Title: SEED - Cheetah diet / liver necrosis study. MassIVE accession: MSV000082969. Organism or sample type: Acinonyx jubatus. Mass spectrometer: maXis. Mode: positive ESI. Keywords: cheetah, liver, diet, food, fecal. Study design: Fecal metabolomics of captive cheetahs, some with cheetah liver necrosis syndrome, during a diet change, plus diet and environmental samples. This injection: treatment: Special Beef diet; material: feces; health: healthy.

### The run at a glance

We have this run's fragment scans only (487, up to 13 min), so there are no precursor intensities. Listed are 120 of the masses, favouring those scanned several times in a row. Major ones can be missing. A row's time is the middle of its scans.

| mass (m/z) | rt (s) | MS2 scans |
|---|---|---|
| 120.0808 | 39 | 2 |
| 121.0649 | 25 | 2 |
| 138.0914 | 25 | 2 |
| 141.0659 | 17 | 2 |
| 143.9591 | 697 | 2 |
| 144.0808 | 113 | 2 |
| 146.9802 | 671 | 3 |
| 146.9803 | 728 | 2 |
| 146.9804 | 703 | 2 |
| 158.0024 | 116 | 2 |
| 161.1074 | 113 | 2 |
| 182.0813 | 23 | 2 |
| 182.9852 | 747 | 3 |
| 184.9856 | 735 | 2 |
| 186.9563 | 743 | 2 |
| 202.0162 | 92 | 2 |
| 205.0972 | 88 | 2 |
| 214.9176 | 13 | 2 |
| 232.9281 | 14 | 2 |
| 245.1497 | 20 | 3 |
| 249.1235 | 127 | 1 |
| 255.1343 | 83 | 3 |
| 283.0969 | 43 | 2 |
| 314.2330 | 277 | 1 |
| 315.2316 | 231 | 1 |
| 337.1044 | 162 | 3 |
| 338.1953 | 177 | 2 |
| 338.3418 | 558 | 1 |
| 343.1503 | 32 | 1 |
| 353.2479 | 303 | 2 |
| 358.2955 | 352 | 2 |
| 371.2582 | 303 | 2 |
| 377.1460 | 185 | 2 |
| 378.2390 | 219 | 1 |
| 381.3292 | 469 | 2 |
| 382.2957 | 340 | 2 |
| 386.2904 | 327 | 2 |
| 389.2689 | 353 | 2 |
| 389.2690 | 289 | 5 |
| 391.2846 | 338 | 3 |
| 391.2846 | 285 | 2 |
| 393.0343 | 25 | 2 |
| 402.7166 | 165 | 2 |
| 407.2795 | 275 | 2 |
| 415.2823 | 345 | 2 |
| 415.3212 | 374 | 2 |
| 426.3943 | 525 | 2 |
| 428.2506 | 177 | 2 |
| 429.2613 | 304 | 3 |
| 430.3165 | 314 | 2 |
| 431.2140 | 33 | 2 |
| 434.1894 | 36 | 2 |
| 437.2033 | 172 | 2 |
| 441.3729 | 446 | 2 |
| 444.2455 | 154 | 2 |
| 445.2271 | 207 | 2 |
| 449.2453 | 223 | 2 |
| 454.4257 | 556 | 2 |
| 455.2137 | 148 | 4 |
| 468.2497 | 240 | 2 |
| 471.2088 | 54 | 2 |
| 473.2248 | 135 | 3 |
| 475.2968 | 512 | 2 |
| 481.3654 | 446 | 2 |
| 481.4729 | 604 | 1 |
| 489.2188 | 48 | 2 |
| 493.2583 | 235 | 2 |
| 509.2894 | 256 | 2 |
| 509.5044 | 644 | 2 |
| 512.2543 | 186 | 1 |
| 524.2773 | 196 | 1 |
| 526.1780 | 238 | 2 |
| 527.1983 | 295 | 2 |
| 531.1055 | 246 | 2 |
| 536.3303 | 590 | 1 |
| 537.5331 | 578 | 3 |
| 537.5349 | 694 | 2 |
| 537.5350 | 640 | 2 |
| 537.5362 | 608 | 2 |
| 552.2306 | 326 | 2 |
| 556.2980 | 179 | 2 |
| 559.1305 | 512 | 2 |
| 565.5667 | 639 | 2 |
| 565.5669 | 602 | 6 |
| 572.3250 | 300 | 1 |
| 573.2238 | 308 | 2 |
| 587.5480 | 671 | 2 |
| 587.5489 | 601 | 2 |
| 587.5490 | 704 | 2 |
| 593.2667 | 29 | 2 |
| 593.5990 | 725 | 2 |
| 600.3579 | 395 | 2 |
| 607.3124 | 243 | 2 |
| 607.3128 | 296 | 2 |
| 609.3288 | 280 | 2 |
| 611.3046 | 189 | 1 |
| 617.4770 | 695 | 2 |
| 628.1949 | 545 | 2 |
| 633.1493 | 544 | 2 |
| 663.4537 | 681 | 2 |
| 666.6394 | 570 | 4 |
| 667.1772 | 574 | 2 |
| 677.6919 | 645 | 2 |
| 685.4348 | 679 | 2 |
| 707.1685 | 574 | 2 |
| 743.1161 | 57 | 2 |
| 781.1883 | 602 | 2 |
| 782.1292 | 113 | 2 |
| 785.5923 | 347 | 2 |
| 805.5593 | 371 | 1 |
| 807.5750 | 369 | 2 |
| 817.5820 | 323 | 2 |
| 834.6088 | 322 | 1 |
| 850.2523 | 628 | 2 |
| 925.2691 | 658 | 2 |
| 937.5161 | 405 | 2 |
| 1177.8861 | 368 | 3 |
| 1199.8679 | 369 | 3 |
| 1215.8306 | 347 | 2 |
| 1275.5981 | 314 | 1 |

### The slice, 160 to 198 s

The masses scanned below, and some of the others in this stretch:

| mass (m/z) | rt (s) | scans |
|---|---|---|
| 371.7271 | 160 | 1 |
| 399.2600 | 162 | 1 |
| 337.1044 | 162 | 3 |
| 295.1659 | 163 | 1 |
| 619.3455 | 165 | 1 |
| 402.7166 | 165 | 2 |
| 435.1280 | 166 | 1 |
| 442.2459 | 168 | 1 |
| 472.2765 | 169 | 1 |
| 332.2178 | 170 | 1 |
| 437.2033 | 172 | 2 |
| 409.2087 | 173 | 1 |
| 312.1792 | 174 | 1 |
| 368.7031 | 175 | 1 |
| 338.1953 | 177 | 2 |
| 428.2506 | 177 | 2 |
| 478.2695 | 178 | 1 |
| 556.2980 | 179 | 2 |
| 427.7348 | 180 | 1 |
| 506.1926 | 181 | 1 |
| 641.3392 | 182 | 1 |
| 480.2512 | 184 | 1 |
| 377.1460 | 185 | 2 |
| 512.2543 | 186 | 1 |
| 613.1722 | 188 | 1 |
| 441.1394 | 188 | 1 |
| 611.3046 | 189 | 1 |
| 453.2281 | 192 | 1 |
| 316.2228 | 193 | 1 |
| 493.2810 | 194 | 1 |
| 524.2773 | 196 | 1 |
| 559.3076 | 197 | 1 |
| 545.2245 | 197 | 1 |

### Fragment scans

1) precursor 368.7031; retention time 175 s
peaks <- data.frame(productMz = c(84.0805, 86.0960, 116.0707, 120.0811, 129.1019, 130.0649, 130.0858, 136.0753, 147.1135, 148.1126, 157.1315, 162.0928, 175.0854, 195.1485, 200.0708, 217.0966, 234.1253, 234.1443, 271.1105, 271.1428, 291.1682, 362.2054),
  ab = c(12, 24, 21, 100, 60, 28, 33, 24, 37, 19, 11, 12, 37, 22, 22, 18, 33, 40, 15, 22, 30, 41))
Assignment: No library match. No confident formula. Fragments with one fitting formula: 148.1126 C10H14N+, 130.0649 C9H8N+, 129.1019 C6H13N2O+, 120.0811 C8H10N+, 116.0707 C5H10NO2+, 86.0960 C5H12N+, 84.0805 C5H10N+. Often a marker: 130.0649 (indole methylene), 120.0811 (phenylalanine immonium), 86.0960 (leucine or isoleucine immonium); isomers are possible.

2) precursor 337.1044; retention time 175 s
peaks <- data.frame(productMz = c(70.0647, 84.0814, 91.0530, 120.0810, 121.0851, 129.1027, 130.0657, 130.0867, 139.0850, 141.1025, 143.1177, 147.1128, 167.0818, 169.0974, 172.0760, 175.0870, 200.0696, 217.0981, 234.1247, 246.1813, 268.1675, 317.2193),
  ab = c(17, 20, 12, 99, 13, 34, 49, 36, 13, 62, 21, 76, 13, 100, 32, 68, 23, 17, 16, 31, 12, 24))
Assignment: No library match. No confident formula. Fragments with one fitting formula: 169.0974 C8H13N2O2+, 167.0818 C8H11N2O2+, 147.1128 C6H15N2O2+, 143.1177 C7H15N2O+, 141.1025 C7H13N2O+, 130.0867 C6H12NO2+, 130.0657 C9H8N+, 129.1027 C6H13N2O+, 120.0810 C8H10N+, 84.0814 C5H10N+, 70.0647 C4H8N+. Often a marker: 130.0657 (indole methylene), 120.0810 (phenylalanine immonium), 84.0814 (lysine or pipecolate immonium); isomers are possible.

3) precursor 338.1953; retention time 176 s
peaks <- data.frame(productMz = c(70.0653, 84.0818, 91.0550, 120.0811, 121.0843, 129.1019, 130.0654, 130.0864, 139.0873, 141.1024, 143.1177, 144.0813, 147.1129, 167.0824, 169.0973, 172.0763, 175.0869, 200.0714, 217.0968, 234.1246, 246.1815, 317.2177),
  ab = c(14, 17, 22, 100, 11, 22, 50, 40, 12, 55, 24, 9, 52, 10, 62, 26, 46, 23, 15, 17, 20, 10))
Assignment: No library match. No confident formula. Fragments with one fitting formula: 147.1129 C6H15N2O2+, 144.0813 C10H10N+, 143.1177 C7H15N2O+, 141.1024 C7H13N2O+, 130.0864 C6H12NO2+, 130.0654 C9H8N+, 129.1019 C6H13N2O+, 120.0811 C8H10N+, 70.0653 C4H8N+. Often a marker: 130.0654 (indole methylene), 120.0811 (phenylalanine immonium); isomers are possible.

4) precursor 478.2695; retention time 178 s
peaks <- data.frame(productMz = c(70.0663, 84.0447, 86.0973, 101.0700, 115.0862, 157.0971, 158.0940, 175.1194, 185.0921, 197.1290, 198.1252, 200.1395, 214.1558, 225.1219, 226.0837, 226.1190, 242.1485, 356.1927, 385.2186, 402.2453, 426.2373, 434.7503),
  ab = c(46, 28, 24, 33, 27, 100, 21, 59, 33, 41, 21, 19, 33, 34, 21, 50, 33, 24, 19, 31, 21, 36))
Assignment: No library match. No confident formula. Fragments with one fitting formula: 157.0971 C7H13N2O2+, 115.0862 C5H11N2O+, 84.0447 C4H6NO+. Often a marker: 84.0447 (glutamate or glutamine fragment); isomers are possible.

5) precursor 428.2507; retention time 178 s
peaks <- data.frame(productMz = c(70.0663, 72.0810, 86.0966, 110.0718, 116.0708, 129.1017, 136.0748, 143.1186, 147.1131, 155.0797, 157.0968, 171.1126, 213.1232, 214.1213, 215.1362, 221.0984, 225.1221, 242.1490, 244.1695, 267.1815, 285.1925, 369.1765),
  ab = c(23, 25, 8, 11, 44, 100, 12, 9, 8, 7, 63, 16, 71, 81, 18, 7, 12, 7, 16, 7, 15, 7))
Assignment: Tentative composition C19H34N5O6+. Estimated probability 0.65.
Assigned peaks: 72.0810 C4H10N+; 86.0966 C5H12N+; 110.0718 C5H8N3+; 116.0708 C5H10NO2+; 129.1017 C6H13N2O+; 136.0748 C6H8N4+•; 143.1186 C7H15N2O+; 147.1131 C6H15N2O2+; 157.0968 C7H13N2O2+; 171.1126 C8H15N2O2+; 213.1232 C10H17N2O3+; 214.1213 C12H14N4+•; 225.1221 C9H15N5O2+•; 244.1695 C16H22NO+; 267.1815 C13H23N4O2+; 285.1925 C13H25N4O3+; 369.1765 C16H25N4O6+ (C3H9N lost)

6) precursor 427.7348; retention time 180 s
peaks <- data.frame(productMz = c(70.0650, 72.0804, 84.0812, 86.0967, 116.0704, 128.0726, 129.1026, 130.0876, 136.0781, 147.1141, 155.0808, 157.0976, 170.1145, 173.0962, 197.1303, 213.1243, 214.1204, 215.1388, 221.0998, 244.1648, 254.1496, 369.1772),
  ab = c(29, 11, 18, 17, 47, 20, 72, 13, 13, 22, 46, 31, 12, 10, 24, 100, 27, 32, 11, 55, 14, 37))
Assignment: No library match. No confident formula. Fragments with one fitting formula: 157.0976 C7H13N2O2+, 129.1026 C6H13N2O+, 116.0704 C5H10NO2+, 86.0967 C5H12N+, 84.0812 C5H10N+, 72.0804 C4H10N+, 70.0650 C4H8N+. Often a marker: 86.0967 (leucine or isoleucine immonium), 84.0812 (lysine or pipecolate immonium), 70.0650 (proline immonium); isomers are possible.

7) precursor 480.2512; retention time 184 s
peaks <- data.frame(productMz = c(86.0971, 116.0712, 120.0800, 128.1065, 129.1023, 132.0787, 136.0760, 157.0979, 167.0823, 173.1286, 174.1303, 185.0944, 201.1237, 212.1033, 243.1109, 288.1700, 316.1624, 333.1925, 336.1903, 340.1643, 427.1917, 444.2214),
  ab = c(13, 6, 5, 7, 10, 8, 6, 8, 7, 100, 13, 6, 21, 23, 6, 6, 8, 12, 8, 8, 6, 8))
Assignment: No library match. No confident formula. Fragments with one fitting formula: 173.1286 C8H17N2O2+, 136.0760 C8H10NO+, 129.1023 C6H13N2O+, 116.0712 C5H10NO2+.

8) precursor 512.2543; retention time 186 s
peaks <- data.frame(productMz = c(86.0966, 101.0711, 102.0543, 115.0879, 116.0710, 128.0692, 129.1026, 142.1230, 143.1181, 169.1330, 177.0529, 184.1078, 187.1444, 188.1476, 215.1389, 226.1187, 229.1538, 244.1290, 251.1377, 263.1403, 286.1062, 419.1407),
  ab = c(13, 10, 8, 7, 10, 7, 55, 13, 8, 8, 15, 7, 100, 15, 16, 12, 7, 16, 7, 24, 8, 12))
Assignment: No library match. No confident formula. Fragments with one fitting formula: 143.1181 C7H15N2O+, 142.1230 C8H16NO+, 129.1026 C6H13N2O+, 116.0710 C5H10NO2+, 101.0711 C4H9N2O+, 86.0966 C5H12N+.

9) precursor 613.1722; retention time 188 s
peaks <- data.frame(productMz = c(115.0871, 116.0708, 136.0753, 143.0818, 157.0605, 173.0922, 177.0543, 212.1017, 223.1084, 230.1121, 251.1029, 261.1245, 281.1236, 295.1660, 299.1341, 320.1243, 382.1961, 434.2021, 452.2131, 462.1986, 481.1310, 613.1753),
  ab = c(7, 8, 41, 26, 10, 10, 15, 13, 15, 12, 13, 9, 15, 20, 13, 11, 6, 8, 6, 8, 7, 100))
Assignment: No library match. No confident formula. Precursor loses C5H8O4 to 481.1310. Fragments with one fitting formula: 173.0922 C7H13N2O3+, 157.0605 C6H9N2O3+, 143.0818 C6H11N2O2+, 116.0708 C5H10NO2+, 115.0871 C5H11N2O+.

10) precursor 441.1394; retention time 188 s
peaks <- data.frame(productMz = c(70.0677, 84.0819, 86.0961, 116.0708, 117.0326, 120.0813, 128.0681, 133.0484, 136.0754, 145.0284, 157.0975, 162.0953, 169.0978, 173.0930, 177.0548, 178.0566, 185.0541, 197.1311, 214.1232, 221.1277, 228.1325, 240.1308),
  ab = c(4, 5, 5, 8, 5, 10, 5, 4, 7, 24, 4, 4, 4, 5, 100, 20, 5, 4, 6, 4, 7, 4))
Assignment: Tentative composition C20H25O11+. This scan alone may not settle the call. Estimated probability 0.68.
Assigned peaks: 145.0284 C9H5O2+; 177.0548 C10H9O3+

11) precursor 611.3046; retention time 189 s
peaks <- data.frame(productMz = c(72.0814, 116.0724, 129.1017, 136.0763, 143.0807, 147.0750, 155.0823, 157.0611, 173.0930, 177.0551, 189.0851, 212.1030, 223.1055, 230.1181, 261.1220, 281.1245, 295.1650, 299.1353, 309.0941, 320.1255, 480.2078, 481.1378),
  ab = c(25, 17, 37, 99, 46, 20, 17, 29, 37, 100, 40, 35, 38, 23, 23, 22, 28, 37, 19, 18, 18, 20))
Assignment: Likely formula C27H42N6O10 ([M+H]+, ion C27H43N6O10+). Estimated probability 0.87. Likely class: Polypeptides.
Assigned peaks: 72.0814 C4H10N+; 129.1017 C6H13N2O+; 136.0763 C8H10NO+; 143.0807 C6H11N2O2+; 155.0823 C7H11N2O2+; 157.0611 C6H9N2O3+; 173.0930 C7H13N2O3+; 177.0551 C10H9O3+; 212.1030 C9H14N3O3+; 230.1181 C14H16NO2+; 261.1220 C12H15N5O2+•; 281.1245 C12H17N4O4+; 295.1650 C15H23N2O4+; 299.1353 C12H19N4O5+; 480.2078 C21H30N5O8+

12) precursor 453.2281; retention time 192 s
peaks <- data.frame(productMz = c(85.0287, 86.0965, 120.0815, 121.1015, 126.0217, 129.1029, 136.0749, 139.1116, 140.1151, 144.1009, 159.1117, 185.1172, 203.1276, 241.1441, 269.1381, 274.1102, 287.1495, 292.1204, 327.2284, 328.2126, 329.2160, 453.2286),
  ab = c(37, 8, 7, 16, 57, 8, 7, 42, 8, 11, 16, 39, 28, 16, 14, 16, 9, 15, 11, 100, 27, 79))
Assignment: Likely formula C19H36N2O8S ([M+H]+, ion C19H37N2O8S+). Estimated probability 0.88.
Assigned peaks: 85.0287 C4H5O2+; 86.0965 C5H12N+; 120.0815 C8H10N+; 121.1015 C9H13+; 126.0217 C2H8NO3S+; 129.1029 C6H13N2O+; 136.0749 C8H10NO+; 139.1116 C9H15O+; 185.1172 C10H17O3+; 203.1276 C10H19O4+; 241.1441 C13H21O4+; 269.1381 C14H21O5+; 274.1102 C12H20NO4S+; 287.1495 C14H23O6+; 327.2284 C17H31N2O4+; 328.2126 C17H30NO5+; 453.2286 C19H37N2O8S+ (precursor)
Ranked candidates for C19H36N2O8S [M+H]+: 0.21 C[N+](C)(C)CC(CC(=O)[O-])OC(=O)CCCCCCCCC(=O)NCCS(=O)(=O)O (in silico); 0.79 other

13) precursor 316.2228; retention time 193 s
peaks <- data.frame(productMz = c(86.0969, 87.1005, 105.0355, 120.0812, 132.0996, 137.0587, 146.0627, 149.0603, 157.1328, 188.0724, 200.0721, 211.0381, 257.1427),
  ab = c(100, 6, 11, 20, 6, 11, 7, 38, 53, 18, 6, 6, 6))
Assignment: Tentative composition C15H30N3O4+. This scan alone may not settle the call. Estimated probability 0.69.
Assigned peaks: 86.0969 C5H12N+; 120.0812 C8H10N+; 137.0587 C6H7N3O+•; 149.0603 C9H9O2+; 157.1328 C8H17N2O+

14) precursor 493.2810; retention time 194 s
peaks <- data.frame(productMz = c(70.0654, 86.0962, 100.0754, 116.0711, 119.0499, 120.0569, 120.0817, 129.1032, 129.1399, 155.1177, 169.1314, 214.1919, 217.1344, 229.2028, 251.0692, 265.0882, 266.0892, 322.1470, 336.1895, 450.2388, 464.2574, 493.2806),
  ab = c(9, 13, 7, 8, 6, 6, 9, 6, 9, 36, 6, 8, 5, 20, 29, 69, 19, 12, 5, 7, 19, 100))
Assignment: Likely formula C28H36N4O4 ([M+H]+, ion C28H37N4O4+). Estimated probability 0.89.
Assigned peaks: 70.0654 C4H8N+; 86.0962 C5H12N+; 100.0754 C5H10NO+; 116.0711 C5H10NO2+; 119.0499 C8H7O+; 120.0817 C8H10N+; 129.1032 C6H13N2O+; 155.1177 C8H15N2O+; 214.1919 C11H24N3O+; 217.1344 C13H17N2O+; 229.2028 C11H25N4O+; 251.0692 C14H9N3O2+•; 265.0882 C20H11N+•; 450.2388 C26H32N3O4+ (C2H5N lost); 493.2806 C28H37N4O4+ (precursor)
Ranked candidates for C28H36N4O4 [M+H]+: 0.27 O=C1C2c3cc(ccc3OC2c2ccc(O)cc2)C2CC(O)=NCCCN1CCCCNCCCN2; 0.15 O=C1CC2NCCCNCCCCN(CCCN1)C(=O)C=Cc1ccc(O)c(c1)Oc1ccc2cc1; 0.14 O=C1CC2NCCCNCCCCN(CCCN1)C(=O)C1c3c(cccc32)OC1c1ccc(O)cc1; 0.44 other

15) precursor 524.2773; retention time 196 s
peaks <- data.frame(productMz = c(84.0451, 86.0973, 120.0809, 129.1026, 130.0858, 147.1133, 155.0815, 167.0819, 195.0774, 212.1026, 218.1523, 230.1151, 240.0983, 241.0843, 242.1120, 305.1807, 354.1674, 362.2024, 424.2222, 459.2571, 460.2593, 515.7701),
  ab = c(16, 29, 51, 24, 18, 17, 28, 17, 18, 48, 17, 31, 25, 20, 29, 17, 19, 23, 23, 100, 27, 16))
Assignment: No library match. No confident formula. Fragments with one fitting formula: 167.0819 C8H11N2O2+, 155.0815 C7H11N2O2+, 147.1133 C6H15N2O2+, 129.1026 C6H13N2O+, 120.0809 C8H10N+. Often a marker: 120.0809 (phenylalanine immonium); isomers are possible.

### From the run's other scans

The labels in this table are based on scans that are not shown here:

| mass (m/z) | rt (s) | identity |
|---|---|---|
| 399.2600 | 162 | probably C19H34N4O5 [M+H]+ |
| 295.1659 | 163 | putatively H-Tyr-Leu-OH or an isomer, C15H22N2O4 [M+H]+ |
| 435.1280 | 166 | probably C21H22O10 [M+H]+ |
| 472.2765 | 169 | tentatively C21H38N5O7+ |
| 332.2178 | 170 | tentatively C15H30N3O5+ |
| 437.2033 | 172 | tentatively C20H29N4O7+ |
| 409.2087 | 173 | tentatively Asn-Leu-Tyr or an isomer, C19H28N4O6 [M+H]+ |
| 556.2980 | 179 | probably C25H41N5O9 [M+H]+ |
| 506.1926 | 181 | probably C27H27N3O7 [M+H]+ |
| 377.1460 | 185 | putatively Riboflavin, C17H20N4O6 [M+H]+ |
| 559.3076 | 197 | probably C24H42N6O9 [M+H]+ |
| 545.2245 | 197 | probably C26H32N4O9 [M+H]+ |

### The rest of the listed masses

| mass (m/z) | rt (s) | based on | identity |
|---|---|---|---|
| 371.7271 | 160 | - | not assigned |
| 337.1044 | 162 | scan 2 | not assigned |
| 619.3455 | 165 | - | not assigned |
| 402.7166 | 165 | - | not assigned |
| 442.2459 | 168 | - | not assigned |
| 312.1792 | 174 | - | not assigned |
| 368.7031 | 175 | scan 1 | not assigned |
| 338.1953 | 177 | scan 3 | not assigned |
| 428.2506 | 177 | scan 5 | tentatively C19H34N5O6+ |
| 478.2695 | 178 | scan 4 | not assigned |
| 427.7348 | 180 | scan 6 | not assigned |
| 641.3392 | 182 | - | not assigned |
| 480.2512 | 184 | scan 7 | not assigned |
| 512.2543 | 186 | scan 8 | not assigned |
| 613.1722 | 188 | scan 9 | not assigned |
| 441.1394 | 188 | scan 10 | tentatively C20H25O11+ |
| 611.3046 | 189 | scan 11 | probably C27H42N6O10 [M+H]+ |
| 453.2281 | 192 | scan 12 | probably C19H36N2O8S [M+H]+ |
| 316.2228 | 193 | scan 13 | tentatively C15H30N3O4+ |
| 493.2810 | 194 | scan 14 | probably C28H36N4O4 [M+H]+ |
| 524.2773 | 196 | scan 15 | not assigned |